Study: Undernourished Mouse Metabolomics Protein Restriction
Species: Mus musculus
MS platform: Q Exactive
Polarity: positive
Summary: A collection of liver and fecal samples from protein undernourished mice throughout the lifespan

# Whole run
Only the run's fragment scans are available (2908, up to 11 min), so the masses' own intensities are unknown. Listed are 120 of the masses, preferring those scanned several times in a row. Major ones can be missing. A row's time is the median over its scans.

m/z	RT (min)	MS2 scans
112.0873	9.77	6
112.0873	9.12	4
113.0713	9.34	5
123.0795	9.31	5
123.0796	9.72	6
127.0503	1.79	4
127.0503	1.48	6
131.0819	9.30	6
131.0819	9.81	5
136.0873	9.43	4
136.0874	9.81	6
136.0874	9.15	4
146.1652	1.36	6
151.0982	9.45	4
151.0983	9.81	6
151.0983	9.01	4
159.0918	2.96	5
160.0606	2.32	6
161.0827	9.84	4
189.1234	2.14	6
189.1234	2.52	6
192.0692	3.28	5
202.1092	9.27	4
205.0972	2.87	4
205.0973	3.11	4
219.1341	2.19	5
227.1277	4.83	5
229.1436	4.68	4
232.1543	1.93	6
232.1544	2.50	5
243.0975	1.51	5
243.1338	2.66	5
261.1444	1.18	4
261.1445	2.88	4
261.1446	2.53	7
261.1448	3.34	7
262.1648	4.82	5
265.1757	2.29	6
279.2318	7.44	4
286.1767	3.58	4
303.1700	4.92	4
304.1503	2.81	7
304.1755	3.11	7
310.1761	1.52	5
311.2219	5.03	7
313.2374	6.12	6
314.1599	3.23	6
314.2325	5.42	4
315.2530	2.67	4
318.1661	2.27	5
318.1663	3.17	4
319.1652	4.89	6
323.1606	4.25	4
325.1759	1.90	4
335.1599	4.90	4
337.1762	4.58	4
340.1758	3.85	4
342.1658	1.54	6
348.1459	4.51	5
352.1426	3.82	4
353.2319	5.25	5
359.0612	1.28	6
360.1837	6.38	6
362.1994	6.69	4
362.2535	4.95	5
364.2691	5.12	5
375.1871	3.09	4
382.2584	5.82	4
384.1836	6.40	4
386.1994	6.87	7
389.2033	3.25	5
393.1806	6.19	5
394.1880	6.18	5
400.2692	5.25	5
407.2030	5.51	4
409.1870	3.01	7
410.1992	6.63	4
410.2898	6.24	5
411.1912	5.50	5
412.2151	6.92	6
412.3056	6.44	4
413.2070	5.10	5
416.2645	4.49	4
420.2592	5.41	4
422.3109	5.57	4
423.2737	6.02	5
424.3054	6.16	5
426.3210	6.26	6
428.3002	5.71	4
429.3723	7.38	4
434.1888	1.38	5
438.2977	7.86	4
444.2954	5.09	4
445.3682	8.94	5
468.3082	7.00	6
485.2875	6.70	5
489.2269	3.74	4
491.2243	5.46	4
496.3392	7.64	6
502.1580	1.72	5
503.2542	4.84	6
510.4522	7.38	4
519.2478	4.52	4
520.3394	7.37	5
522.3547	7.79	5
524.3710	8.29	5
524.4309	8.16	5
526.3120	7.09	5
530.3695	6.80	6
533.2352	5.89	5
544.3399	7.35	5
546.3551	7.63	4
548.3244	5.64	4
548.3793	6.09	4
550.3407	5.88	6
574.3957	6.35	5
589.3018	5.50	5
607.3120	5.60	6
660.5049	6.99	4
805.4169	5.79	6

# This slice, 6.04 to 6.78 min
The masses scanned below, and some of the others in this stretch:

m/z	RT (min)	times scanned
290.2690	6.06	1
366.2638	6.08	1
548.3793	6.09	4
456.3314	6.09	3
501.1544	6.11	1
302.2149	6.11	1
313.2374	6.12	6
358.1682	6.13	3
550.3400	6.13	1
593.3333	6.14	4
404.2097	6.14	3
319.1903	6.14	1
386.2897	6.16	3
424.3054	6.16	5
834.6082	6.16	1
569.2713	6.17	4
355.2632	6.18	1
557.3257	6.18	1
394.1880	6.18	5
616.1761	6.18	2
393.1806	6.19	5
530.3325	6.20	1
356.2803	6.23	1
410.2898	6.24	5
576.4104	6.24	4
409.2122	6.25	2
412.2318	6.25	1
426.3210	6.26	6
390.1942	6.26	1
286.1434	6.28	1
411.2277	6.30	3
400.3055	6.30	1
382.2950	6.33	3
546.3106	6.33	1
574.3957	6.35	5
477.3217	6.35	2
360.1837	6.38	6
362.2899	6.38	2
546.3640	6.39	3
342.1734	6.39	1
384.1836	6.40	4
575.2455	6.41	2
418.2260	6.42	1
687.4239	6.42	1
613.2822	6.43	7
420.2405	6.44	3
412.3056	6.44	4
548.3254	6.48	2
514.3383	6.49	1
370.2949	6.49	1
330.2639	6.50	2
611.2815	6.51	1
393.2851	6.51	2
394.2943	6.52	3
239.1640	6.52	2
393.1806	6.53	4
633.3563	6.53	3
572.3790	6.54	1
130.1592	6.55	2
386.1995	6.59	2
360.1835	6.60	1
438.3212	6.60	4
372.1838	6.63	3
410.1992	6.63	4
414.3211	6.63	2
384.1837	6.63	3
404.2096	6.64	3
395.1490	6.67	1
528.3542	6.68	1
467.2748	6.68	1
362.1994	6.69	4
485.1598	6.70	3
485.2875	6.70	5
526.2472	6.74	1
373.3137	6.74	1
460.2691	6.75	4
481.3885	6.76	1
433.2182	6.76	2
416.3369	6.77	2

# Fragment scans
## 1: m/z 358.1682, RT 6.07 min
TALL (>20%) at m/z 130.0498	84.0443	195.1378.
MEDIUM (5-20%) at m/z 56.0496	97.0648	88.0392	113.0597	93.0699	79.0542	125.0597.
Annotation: Formula only (level 4): ion C17H28NO5S+; adduct uncertain.
Annotated peaks: 195.1378 = C12H19O2+ | 130.0498 = C5H8NO3+ | 125.0597 = C7H9O2+ | 113.0597 = C6H9O2+ | 97.0648 = C6H9O+ | 93.0699 = C7H9+ | 88.0392 = C3H6NO2+ | 84.0443 = C4H6NO+ | 79.0542 = C6H7+ | 56.0496 = C3H6N+

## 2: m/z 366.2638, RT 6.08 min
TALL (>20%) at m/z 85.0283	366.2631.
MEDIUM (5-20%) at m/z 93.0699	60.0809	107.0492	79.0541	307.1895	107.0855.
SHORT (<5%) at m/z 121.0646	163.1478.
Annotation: CAR 14:3, C21H35NO4, [M+H]+; acylcarnitine by its class-specific fragments.
Annotated peaks: 366.2631 = C21H36NO4+ precursor | 307.1895 = C18H27O4+ loss of C3H9N | 163.1478 = C12H19+ | 121.0646 = C8H9O+ | 107.0855 = C8H11+ | 107.0492 = C7H7O+ | 93.0699 = C7H9+ | 85.0283 = C4H5O2+ | 79.0541 = C6H7+ | 60.0809 = C3H10N+

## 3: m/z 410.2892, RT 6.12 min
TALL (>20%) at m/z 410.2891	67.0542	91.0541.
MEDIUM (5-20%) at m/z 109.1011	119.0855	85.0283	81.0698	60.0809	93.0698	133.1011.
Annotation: Level 3: CAR 16:3;O | C23H39NO5 | [M+H]+.
Annotated peaks: 410.2891 = C23H40NO5+ precursor | 133.1011 = C10H13+ | 119.0855 = C9H11+ | 109.1011 = C8H13+ | 93.0698 = C7H9+ | 91.0541 = C7H7+ | 85.0283 = C4H5O2+ | 81.0698 = C6H9+ | 67.0542 = C5H7+ | 60.0809 = C3H10N+

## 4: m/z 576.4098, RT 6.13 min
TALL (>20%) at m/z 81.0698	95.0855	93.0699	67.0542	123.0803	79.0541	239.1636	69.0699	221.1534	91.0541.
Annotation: Ion formula probably C30H58NO9+. This spectrum alone may not be enough to confirm it. Estimated probability 0.61.
Chance of each structure for C30H54O9 [M+NH4]+: Anapoe-X-114, CC(C)(C)CC(C)(C)c1ccc(OCCOCCOCCOCCOCCOCCOCCOCCO)cc1 0.36 | CCCCCCCCc1ccc(OCCOCCOCCOCCOCCOCCOCCOCCO)cc1 0.04 | something else 0.60
Annotated peaks: 239.1636 = C14H23O3+ | 221.1534 = C14H21O2+ | 123.0803 = C8H11O+ | 95.0855 = C7H11+ | 93.0699 = C7H9+ | 91.0541 = C7H7+ | 81.0698 = C6H9+ | 79.0541 = C6H7+ | 69.0699 = C5H9+ | 67.0542 = C5H7+

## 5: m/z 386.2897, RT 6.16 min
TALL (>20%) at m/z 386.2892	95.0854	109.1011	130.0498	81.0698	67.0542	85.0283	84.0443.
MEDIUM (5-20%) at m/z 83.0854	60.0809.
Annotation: Ion formula C21H40NO5+; adduct and structure open. Estimated probability 1.00.
Annotated peaks: 386.2892 = C21H40NO5+ precursor | 130.0498 = C5H8NO3+ | 109.1011 = C8H13+ | 95.0854 = C7H11+ | 85.0283 = C4H5O2+ | 84.0443 = C4H6NO+ | 83.0854 = C6H11+ | 81.0698 = C6H9+ | 67.0542 = C5H7+ | 60.0809 = C3H10N+

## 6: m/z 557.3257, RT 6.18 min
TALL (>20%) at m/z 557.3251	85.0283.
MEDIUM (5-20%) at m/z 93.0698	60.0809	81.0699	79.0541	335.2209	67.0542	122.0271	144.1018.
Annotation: Tentative formulas, best first: C28H49N2O7S+, score 0.15. Small ions: 144.1018 C7H14NO2+, 93.0698 C7H9+, 85.0283 C4H5O2+, 81.0699 C6H9+, 79.0541 C6H7+, 67.0542 C5H7+, 60.0809 C3H10N+.

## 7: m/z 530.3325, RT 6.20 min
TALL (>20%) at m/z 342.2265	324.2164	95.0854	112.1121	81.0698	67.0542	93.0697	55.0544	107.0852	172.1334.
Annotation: Ion formula probably C27H48NO9+. Estimated probability 0.85.
Annotated peaks: 342.2265 = C18H32NO5+ | 324.2164 = C18H30NO4+ | 172.1334 = C9H18NO2+ | 112.1121 = C7H14N+ | 107.0852 = C8H11+ | 95.0854 = C7H11+ | 93.0697 = C7H9+ | 81.0698 = C6H9+ | 67.0542 = C5H7+ | 55.0544 = C4H7+

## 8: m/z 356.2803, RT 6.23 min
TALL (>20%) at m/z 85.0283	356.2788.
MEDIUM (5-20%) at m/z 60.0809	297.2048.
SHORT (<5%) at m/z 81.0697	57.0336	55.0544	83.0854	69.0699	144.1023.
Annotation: Lipid: CAR 13:1 (C20H37NO4, [M+H]+).
Annotated peaks: 356.2788 = C20H38NO4+ precursor | 297.2048 = C17H29O4+ loss of C3H9N | 85.0283 = C4H5O2+ | 60.0809 = C3H10N+

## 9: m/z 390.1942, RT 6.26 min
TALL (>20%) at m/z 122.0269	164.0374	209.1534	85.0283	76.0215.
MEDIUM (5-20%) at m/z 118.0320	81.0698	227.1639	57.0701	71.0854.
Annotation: Ion C18H32NO6S+, likely [M+H]+ of C18H31NO6S; structure open. Estimated probability 0.82.
Annotated peaks: 227.1639 = C13H23O3+ | 209.1534 = C13H21O2+ | 164.0374 = C5H10NO3S+ | 122.0269 = C3H8NO2S+ | 118.0320 = C4H8NOS+ | 85.0283 = C4H5O2+ | 81.0698 = C6H9+ | 76.0215 = C2H6NS+ | 71.0854 = C5H11+ | 57.0701 = C4H9+

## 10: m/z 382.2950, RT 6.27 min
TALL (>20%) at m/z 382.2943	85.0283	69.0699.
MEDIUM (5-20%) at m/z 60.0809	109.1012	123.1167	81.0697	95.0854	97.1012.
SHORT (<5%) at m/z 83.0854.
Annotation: Fragments are those of a acylcarnitine. Mass fits CAR 15:2, C22H39NO4, as [M+H]+.
Annotated peaks: 382.2943 = C22H40NO4+ precursor | 123.1167 = C9H15+ | 109.1012 = C8H13+ | 97.1012 = C7H13+ | 95.0854 = C7H11+ | 85.0283 = C4H5O2+ | 83.0854 = C6H11+ | 81.0697 = C6H9+ | 69.0699 = C5H9+ | 60.0809 = C3H10N+

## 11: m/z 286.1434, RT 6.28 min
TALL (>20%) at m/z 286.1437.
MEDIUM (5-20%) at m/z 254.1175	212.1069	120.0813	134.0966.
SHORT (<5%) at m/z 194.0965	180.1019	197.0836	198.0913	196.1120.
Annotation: Ion formula C17H20NO3+; adduct and structure open. Estimated probability 0.98.
Annotated peaks: 286.1437 = C17H20NO3+ precursor | 254.1175 = C16H16NO2+ loss of CH4O | 212.1069 = C14H14NO+ loss of C3H6O2 | 198.0913 = C13H12NO+ loss of C4H8O2 | 197.0836 = C13H11NO+• | 196.1120 = C14H14N+ loss of C3H6O3 | 194.0965 = C14H12N+ loss of C3H8O3 | 180.1019 = C10H14NO2+ | 134.0966 = C9H12N+ | 120.0813 = C8H10N+

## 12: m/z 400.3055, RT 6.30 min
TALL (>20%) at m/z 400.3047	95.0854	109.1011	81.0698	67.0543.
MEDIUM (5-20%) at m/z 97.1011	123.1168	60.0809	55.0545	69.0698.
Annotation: Ion C22H42NO5+, likely [M+H]+ of C22H41NO5; structure open. Estimated probability 0.73.
Annotated peaks: 400.3047 = C22H42NO5+ precursor | 123.1168 = C9H15+ | 109.1011 = C8H13+ | 97.1011 = C7H13+ | 95.0854 = C7H11+ | 81.0698 = C6H9+ | 69.0698 = C5H9+ | 67.0543 = C5H7+ | 60.0809 = C3H10N+ | 55.0545 = C4H7+

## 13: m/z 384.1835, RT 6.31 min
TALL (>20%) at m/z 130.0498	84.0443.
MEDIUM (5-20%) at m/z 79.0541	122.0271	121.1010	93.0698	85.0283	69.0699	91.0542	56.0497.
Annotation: Ion C19H30NO5S+, likely [M+H]+ of C19H29NO5S; structure open. Estimated probability 0.76. Likely class: Carboxylic acids and derivatives.
Annotated peaks: 130.0498 = C5H8NO3+ | 122.0271 = C3H8NO2S+ | 121.1010 = C9H13+ | 93.0698 = C7H9+ | 91.0542 = C7H7+ | 85.0283 = C4H5O2+ | 84.0443 = C4H6NO+ | 79.0541 = C6H7+ | 69.0699 = C5H9+ | 56.0497 = C3H6N+

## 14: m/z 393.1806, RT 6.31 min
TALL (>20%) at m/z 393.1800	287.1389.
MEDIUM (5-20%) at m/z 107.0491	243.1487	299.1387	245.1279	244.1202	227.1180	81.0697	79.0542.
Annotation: Ion formula probably C23H25N2O4+. A better scan would help confirm this. Estimated probability 0.71.
Annotated peaks: 393.1800 = C23H25N2O4+ precursor | 299.1387 = C17H19N2O3+ loss of C6H6O | 287.1389 = C16H19N2O3+ | 245.1279 = C14H17N2O2+ | 244.1202 = C14H16N2O2+• | 243.1487 = C15H19N2O+ | 227.1180 = C14H15N2O+ | 107.0491 = C7H7O+ | 81.0697 = C6H9+ | 79.0542 = C6H7+

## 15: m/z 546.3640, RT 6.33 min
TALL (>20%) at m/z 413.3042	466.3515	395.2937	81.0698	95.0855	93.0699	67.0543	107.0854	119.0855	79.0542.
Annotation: Ion formula probably C28H52NO9+. Estimated probability 0.54.
Annotated peaks: 466.3515 = C27H48NO5+ loss of CH4O4 | 413.3042 = C27H41O3+ | 395.2937 = C27H39O2+ | 119.0855 = C9H11+ | 107.0854 = C8H11+ | 95.0855 = C7H11+ | 93.0699 = C7H9+ | 81.0698 = C6H9+ | 79.0542 = C6H7+ | 67.0543 = C5H7+

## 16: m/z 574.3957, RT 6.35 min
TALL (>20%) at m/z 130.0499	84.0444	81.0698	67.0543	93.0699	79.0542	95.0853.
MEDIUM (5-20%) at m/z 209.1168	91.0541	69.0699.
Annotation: Small ions: 130.0499 C5H8NO3+, 95.0853 C7H11+, 93.0699 C7H9+, 91.0541 C7H7+, 84.0444 C4H6NO+, 81.0698 C6H9+, 79.0542 C6H7+, 69.0699 C5H9+, 67.0543 C5H7+.

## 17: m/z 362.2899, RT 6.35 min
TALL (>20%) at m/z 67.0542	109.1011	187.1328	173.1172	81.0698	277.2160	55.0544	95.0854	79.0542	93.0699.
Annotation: Ion formula C19H40NO5+; adduct and structure open. Estimated probability 1.00. Likely class: Fatty Acyls.
Annotated peaks: 277.2160 = C18H29O2+ | 187.1328 = C10H19O3+ | 173.1172 = C9H17O3+ | 109.1011 = C8H13+ | 95.0854 = C7H11+ | 93.0699 = C7H9+ | 81.0698 = C6H9+ | 79.0542 = C6H7+ | 67.0542 = C5H7+ | 55.0544 = C4H7+

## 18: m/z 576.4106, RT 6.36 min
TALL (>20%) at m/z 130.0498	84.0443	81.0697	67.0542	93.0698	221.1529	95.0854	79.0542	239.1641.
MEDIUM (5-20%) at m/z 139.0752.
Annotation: Ion formula probably C30H58NO9+. This spectrum alone may not be enough to confirm it. Estimated probability 0.74.
Annotated peaks: 239.1641 = C14H23O3+ | 221.1529 = C14H21O2+ | 139.0752 = C8H11O2+ | 95.0854 = C7H11+ | 93.0698 = C7H9+ | 81.0697 = C6H9+ | 79.0542 = C6H7+ | 67.0542 = C5H7+

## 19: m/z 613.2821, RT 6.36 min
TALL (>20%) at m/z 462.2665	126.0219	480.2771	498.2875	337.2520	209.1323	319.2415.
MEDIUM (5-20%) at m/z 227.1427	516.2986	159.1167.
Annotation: Ion formula C26H49N2O10S2+; adduct and structure open. Estimated probability 0.97. Likely class: Steroids and steroid derivatives.
Annotated peaks: 516.2986 = C26H46NO7S+ loss of H3NO3S | 227.1427 = C16H19O+ | 159.1167 = C12H15+ | 126.0219 = C2H8NO3S+

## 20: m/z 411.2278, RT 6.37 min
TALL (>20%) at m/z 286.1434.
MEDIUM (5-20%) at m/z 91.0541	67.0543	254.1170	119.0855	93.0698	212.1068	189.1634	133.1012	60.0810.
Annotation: Ion formula probably C24H31N2O4+. Estimated probability 0.69.
Annotated peaks: 286.1434 = C17H20NO3+ | 254.1170 = C16H16NO2+ | 212.1068 = C14H14NO+ | 189.1634 = C14H21+ | 133.1012 = C10H13+ | 119.0855 = C9H11+ | 93.0698 = C7H9+ | 91.0541 = C7H7+ | 67.0543 = C5H7+ | 60.0810 = C3H10N+

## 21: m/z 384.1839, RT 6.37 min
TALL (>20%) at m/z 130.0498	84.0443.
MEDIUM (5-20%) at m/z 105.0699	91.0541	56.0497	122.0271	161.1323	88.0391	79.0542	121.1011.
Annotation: Ion C19H30NO5S+, likely [M+H]+ of C19H29NO5S; structure open. Estimated probability 0.77. Likely class: Carboxylic acids and derivatives.
Annotated peaks: 161.1323 = C12H17+ | 130.0498 = C5H8NO3+ | 122.0271 = C3H8NO2S+ | 121.1011 = C9H13+ | 105.0699 = C8H9+ | 91.0541 = C7H7+ | 88.0391 = C3H6NO2+ | 84.0443 = C4H6NO+ | 79.0542 = C6H7+ | 56.0497 = C3H6N+

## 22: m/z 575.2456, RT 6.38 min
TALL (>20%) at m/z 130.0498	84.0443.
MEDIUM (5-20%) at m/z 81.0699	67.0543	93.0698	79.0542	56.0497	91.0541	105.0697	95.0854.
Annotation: Tentative formulas, best first: C25H39N2O13+, score 0.28. Small ions: 130.0498 C5H8NO3+, 105.0697 C8H9+, 95.0854 C7H11+, 93.0698 C7H9+, 91.0541 C7H7+, 84.0443 C4H6NO+, 81.0699 C6H9+, 79.0542 C6H7+, 67.0543 C5H7+, 56.0497 C3H6N+.

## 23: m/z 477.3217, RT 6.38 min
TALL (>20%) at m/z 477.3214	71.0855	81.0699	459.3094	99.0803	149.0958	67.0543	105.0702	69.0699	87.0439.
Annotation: Ion formula C28H45O6+; adduct and structure open. Estimated probability 0.99.
Annotated peaks: 477.3214 = C28H45O6+ precursor | 459.3094 = C28H43O5+ loss of H2O | 149.0958 = C10H13O+ | 105.0702 = C8H9+ | 99.0803 = C6H11O+ | 87.0439 = C4H7O2+ | 81.0699 = C6H9+ | 71.0855 = C5H11+ | 69.0699 = C5H9+ | 67.0543 = C5H7+

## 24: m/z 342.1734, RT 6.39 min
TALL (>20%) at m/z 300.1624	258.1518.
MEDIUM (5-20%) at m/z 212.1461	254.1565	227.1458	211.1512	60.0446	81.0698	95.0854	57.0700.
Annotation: Ion C17H28NO4S+, likely [M+H]+ of C17H27NO4S; structure open. Estimated probability 0.70.
Annotated peaks: 300.1624 = C15H26NO3S+ loss of C2H2O | 258.1518 = C13H24NO2S+ loss of C4H4O2 | 254.1565 = C14H24NOS+ loss of C3H4O3 | 227.1458 = C13H23OS+ | 212.1461 = C12H22NS+ | 211.1512 = C13H23S+ | 95.0854 = C7H11+ | 81.0698 = C6H9+ | 60.0446 = C2H6NO+ | 57.0700 = C4H9+

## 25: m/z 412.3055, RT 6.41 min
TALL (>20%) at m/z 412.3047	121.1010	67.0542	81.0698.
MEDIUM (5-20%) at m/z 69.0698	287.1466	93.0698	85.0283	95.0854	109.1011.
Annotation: [M+H]+ of CAR 16:2;O, C23H41NO5 (rule-based lipid annotation).
Annotated peaks: 412.3047 = C23H42NO5+ precursor | 121.1010 = C9H13+ | 109.1011 = C8H13+ | 95.0854 = C7H11+ | 93.0698 = C7H9+ | 85.0283 = C4H5O2+ | 81.0698 = C6H9+ | 69.0698 = C5H9+ | 67.0542 = C5H7+

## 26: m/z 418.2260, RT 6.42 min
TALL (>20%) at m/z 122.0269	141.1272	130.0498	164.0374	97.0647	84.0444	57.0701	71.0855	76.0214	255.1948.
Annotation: Ion C20H36NO6S+, likely [M+H]+ of C20H35NO6S; structure open. Estimated probability 0.94. Likely class: Carboxylic acids and derivatives.
Annotated peaks: 255.1948 = C15H27O3+ | 164.0374 = C5H10NO3S+ | 141.1272 = C9H17O+ | 130.0498 = C5H8NO3+ | 122.0269 = C3H8NO2S+ | 97.0647 = C6H9O+ | 84.0444 = C4H6NO+ | 76.0214 = C2H6NS+ | 71.0855 = C5H11+ | 57.0701 = C4H9+

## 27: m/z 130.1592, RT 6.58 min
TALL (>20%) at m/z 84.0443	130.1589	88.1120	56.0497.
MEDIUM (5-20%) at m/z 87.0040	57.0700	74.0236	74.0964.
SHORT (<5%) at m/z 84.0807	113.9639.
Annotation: Ion formula C8H20N+; adduct and structure open. A better scan would help confirm this.

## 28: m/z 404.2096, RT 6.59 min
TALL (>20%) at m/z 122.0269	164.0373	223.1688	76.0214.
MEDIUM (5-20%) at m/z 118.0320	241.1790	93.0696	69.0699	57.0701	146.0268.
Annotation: Ion C19H34NO6S+, likely [M+H]+ of C19H33NO6S; structure open. A better scan would help confirm this. Estimated probability 0.89.
Annotated peaks: 241.1790 = C14H25O3+ | 223.1688 = C14H23O2+ | 164.0373 = C5H10NO3S+ | 146.0268 = C5H8NO2S+ | 122.0269 = C3H8NO2S+ | 118.0320 = C4H8NOS+ | 93.0696 = C7H9+ | 76.0214 = C2H6NS+ | 69.0699 = C5H9+ | 57.0701 = C4H9+

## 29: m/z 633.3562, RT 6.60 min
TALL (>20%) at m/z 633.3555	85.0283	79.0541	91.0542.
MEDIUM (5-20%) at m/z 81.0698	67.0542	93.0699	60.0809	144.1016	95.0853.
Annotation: Tentative formulas, best first: C34H53N2O7S+, score 0.23. Small ions: 144.1016 C7H14NO2+, 95.0853 C7H11+, 93.0699 C7H9+, 91.0542 C7H7+, 85.0283 C4H5O2+, 81.0698 C6H9+, 79.0541 C6H7+, 67.0542 C5H7+, 60.0809 C3H10N+.

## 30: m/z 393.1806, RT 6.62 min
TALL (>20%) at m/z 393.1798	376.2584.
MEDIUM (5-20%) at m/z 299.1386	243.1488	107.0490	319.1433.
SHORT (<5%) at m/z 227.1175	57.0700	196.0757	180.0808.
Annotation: Probably not a sample metabolite as such: calcium adduct ion, CaC17H29N4O4+. Estimated probability 0.67.

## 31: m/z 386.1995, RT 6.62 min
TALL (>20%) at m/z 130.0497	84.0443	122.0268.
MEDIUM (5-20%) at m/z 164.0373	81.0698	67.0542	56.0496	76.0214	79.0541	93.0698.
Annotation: Comes out with scan 28, and the two masses fit one molecule, C19H33NO6S, as [M+H]+ there and [M+H-H2O]+ here. That would make the ion C19H32NO5S+.
Annotated peaks: 164.0373 = C5H10NO3S+ | 130.0497 = C5H8NO3+ | 122.0268 = C3H8NO2S+ | 93.0698 = C7H9+ | 84.0443 = C4H6NO+ | 81.0698 = C6H9+ | 79.0541 = C6H7+ | 76.0214 = C2H6NS+ | 67.0542 = C5H7+ | 56.0496 = C3H6N+

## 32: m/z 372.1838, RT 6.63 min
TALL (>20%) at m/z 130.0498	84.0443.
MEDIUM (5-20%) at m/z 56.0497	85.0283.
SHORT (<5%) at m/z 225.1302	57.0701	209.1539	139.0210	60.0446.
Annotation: Tentative formulas, best first: C18H30NO5S+, score 0.87. If right, neutral C18H29NO5S, [M+H]+. If C18H30NO5S+: assigned product ions: 130.0498 C5H8NO3+, 85.0283 C4H5O2+, 84.0443 C4H6NO+, 56.0497 C3H6N+.

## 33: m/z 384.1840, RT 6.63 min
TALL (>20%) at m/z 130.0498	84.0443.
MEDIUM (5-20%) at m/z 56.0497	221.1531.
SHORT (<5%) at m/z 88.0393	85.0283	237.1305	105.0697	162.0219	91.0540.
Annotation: Ion C19H30NO5S+, likely [M+H]+ of C19H29NO5S; structure open. Estimated probability 0.77. Likely class: Carboxylic acids and derivatives.
Annotated peaks: 221.1531 = C14H21O2+ | 130.0498 = C5H8NO3+ | 88.0393 = C3H6NO2+ | 84.0443 = C4H6NO+ | 56.0497 = C3H6N+

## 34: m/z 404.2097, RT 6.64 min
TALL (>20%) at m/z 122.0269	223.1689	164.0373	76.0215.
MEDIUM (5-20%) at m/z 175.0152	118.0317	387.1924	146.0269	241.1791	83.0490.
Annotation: Ion C19H34NO6S+, likely [M+H]+ of C19H33NO6S; structure open. Estimated probability 0.90. Likely class: Carboxylic acids and derivatives. A better scan would help confirm this.
Annotated peaks: 241.1791 = C14H25O3+ | 223.1689 = C14H23O2+ | 164.0373 = C5H10NO3S+ | 146.0269 = C5H8NO2S+ | 122.0269 = C3H8NO2S+ | 118.0317 = C4H8NOS+ | 83.0490 = C5H7O+ | 76.0215 = C2H6NS+

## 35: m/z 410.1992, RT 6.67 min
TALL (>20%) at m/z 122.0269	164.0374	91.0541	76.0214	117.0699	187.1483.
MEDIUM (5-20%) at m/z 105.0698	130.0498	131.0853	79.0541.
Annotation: Ion C21H32NO5S+, likely [M+H]+ of C21H31NO5S; structure open. Estimated probability 0.77.
Chance of each structure for C21H31NO5S [M+H]+: CCCCCC=CC=CC=CC=CC(CC(=O)O)SCC(NC(C)=O)C(=O)O (in silico) 0.20 | something else 0.80
Annotated peaks: 187.1483 = C14H19+ | 164.0374 = C5H10NO3S+ | 131.0853 = C10H11+ | 130.0498 = C5H8NO3+ | 122.0269 = C3H8NO2S+ | 117.0699 = C9H9+ | 105.0698 = C8H9+ | 91.0541 = C7H7+ | 79.0541 = C6H7+ | 76.0214 = C2H6NS+

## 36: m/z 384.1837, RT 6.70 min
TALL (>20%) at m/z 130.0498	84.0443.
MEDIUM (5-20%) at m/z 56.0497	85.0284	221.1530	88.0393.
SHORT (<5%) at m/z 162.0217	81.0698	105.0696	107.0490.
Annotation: Ion C19H30NO5S+, likely [M+H]+ of C19H29NO5S; structure open. Estimated probability 0.77. Likely class: Carboxylic acids and derivatives.
Annotated peaks: 221.1530 = C14H21O2+ | 130.0498 = C5H8NO3+ | 88.0393 = C3H6NO2+ | 85.0284 = C4H5O2+ | 84.0443 = C4H6NO+ | 56.0497 = C3H6N+

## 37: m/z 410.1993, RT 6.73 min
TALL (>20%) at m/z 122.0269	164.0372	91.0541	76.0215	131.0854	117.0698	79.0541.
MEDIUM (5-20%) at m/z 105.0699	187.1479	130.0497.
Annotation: Ion C21H32NO5S+, likely [M+H]+ of C21H31NO5S; structure open. Estimated probability 0.77.
Chance of each structure for C21H31NO5S [M+H]+: CCCCCC=CC=CC=CC=CC(CC(=O)O)SCC(NC(C)=O)C(=O)O (in silico) 0.20 | something else 0.80
Annotated peaks: 187.1479 = C14H19+ | 164.0372 = C5H10NO3S+ | 131.0854 = C10H11+ | 130.0497 = C5H8NO3+ | 122.0269 = C3H8NO2S+ | 117.0698 = C9H9+ | 105.0699 = C8H9+ | 91.0541 = C7H7+ | 79.0541 = C6H7+ | 76.0215 = C2H6NS+

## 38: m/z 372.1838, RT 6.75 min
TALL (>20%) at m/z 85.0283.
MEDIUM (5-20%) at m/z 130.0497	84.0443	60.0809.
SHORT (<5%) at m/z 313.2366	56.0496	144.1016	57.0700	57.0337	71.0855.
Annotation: Tentative formulas, best first: C18H30NO5S+, score 0.81. If C18H30NO5S+: fragment formulas: 130.0497 C5H8NO3+, 85.0283 C4H5O2+, 84.0443 C4H6NO+, 60.0809 C3H10N+.

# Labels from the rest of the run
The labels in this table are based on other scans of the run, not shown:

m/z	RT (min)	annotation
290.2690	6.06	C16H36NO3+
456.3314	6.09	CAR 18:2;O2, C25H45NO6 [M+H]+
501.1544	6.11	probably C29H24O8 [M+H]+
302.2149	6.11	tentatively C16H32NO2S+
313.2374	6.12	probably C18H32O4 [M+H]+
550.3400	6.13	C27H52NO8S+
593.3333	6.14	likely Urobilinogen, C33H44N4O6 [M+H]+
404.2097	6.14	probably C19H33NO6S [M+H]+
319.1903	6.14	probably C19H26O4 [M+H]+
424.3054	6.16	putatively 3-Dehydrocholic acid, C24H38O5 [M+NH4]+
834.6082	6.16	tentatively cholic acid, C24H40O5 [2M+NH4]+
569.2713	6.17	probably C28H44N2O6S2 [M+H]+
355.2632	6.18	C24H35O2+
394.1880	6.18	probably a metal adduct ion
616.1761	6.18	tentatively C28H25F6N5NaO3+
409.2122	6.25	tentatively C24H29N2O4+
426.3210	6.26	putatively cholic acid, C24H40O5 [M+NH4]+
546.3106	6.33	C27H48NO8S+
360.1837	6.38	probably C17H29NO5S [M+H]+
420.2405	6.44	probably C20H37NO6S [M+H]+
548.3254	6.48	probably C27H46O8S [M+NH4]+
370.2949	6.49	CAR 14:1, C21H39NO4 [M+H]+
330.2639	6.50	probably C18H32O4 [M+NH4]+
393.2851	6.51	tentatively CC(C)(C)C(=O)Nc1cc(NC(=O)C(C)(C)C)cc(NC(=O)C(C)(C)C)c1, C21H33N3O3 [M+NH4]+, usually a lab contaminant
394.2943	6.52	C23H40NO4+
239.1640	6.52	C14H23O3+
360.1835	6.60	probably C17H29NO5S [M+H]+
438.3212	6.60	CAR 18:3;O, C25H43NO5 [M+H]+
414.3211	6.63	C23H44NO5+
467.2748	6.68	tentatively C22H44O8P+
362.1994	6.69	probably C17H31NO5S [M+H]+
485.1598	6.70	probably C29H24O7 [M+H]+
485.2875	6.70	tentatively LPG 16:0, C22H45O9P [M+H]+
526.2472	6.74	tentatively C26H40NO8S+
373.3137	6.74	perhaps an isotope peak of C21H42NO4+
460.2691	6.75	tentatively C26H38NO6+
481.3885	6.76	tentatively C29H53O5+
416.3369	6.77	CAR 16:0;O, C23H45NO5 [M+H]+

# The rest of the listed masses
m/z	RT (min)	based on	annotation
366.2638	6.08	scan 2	CAR 14:3, C21H35NO4 [M+H]+
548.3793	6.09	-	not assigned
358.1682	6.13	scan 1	C17H28NO5S+
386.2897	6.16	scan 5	C21H40NO5+
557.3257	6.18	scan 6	not assigned
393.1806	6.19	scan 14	tentatively C23H25N2O4+
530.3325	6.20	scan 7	tentatively C27H48NO9+
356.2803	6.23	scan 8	CAR 13:1, C20H37NO4 [M+H]+
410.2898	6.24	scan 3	CAR 16:3;O, C23H39NO5 [M+H]+
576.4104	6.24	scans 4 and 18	tentatively C30H58NO9+
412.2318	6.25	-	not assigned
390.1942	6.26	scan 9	probably C18H31NO6S [M+H]+
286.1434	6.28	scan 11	C17H20NO3+
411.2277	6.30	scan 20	tentatively C24H31N2O4+
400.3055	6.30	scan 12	probably C22H41NO5 [M+H]+
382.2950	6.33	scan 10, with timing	CAR 15:2, C22H39NO4 [M+H]+, though it may just be [M+H-H2O]+ of the molecule that gives 400.3055 (C22H41NO5)
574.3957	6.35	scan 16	not assigned
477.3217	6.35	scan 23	C28H45O6+
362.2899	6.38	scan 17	C19H40NO5+
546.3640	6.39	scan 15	tentatively C28H52NO9+
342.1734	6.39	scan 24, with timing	probably [M+H-H2O]+ of the molecule that gives 360.1837 (C17H29NO5S)
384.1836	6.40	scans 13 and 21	probably C19H29NO5S [M+H]+
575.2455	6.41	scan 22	not assigned
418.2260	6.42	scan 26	probably C20H35NO6S [M+H]+
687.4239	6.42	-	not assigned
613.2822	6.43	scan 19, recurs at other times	C26H49N2O10S2+ (perhaps background, or a peak's tail)
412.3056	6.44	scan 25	CAR 16:2;O, C23H41NO5 [M+H]+
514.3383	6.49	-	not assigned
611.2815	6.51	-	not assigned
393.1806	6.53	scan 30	probably a calcium adduct ion
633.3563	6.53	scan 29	not assigned
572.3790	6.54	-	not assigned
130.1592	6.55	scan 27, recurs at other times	probably C8H20N+ (perhaps background, or a peak's tail)
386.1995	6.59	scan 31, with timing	probably [M+H-H2O]+ of the molecule that gives 404.2096 (C19H33NO6S)
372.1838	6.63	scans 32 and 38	not assigned
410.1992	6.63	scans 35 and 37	probably C21H31NO5S [M+H]+
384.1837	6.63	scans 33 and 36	probably C19H29NO5S [M+H]+
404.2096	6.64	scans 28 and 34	probably C19H33NO6S [M+H]+
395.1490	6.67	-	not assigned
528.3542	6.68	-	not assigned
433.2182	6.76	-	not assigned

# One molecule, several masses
- At 6.38 min, 2 masses probably come from one molecule, C17H29NO5S: 360.1837 [M+H]+ and 342.1734 [M+H-H2O]+.
- At 6.64 min, 2 masses probably come from one molecule, C19H33NO6S: 404.2096 [M+H]+ and 386.1995 [M+H-H2O]+.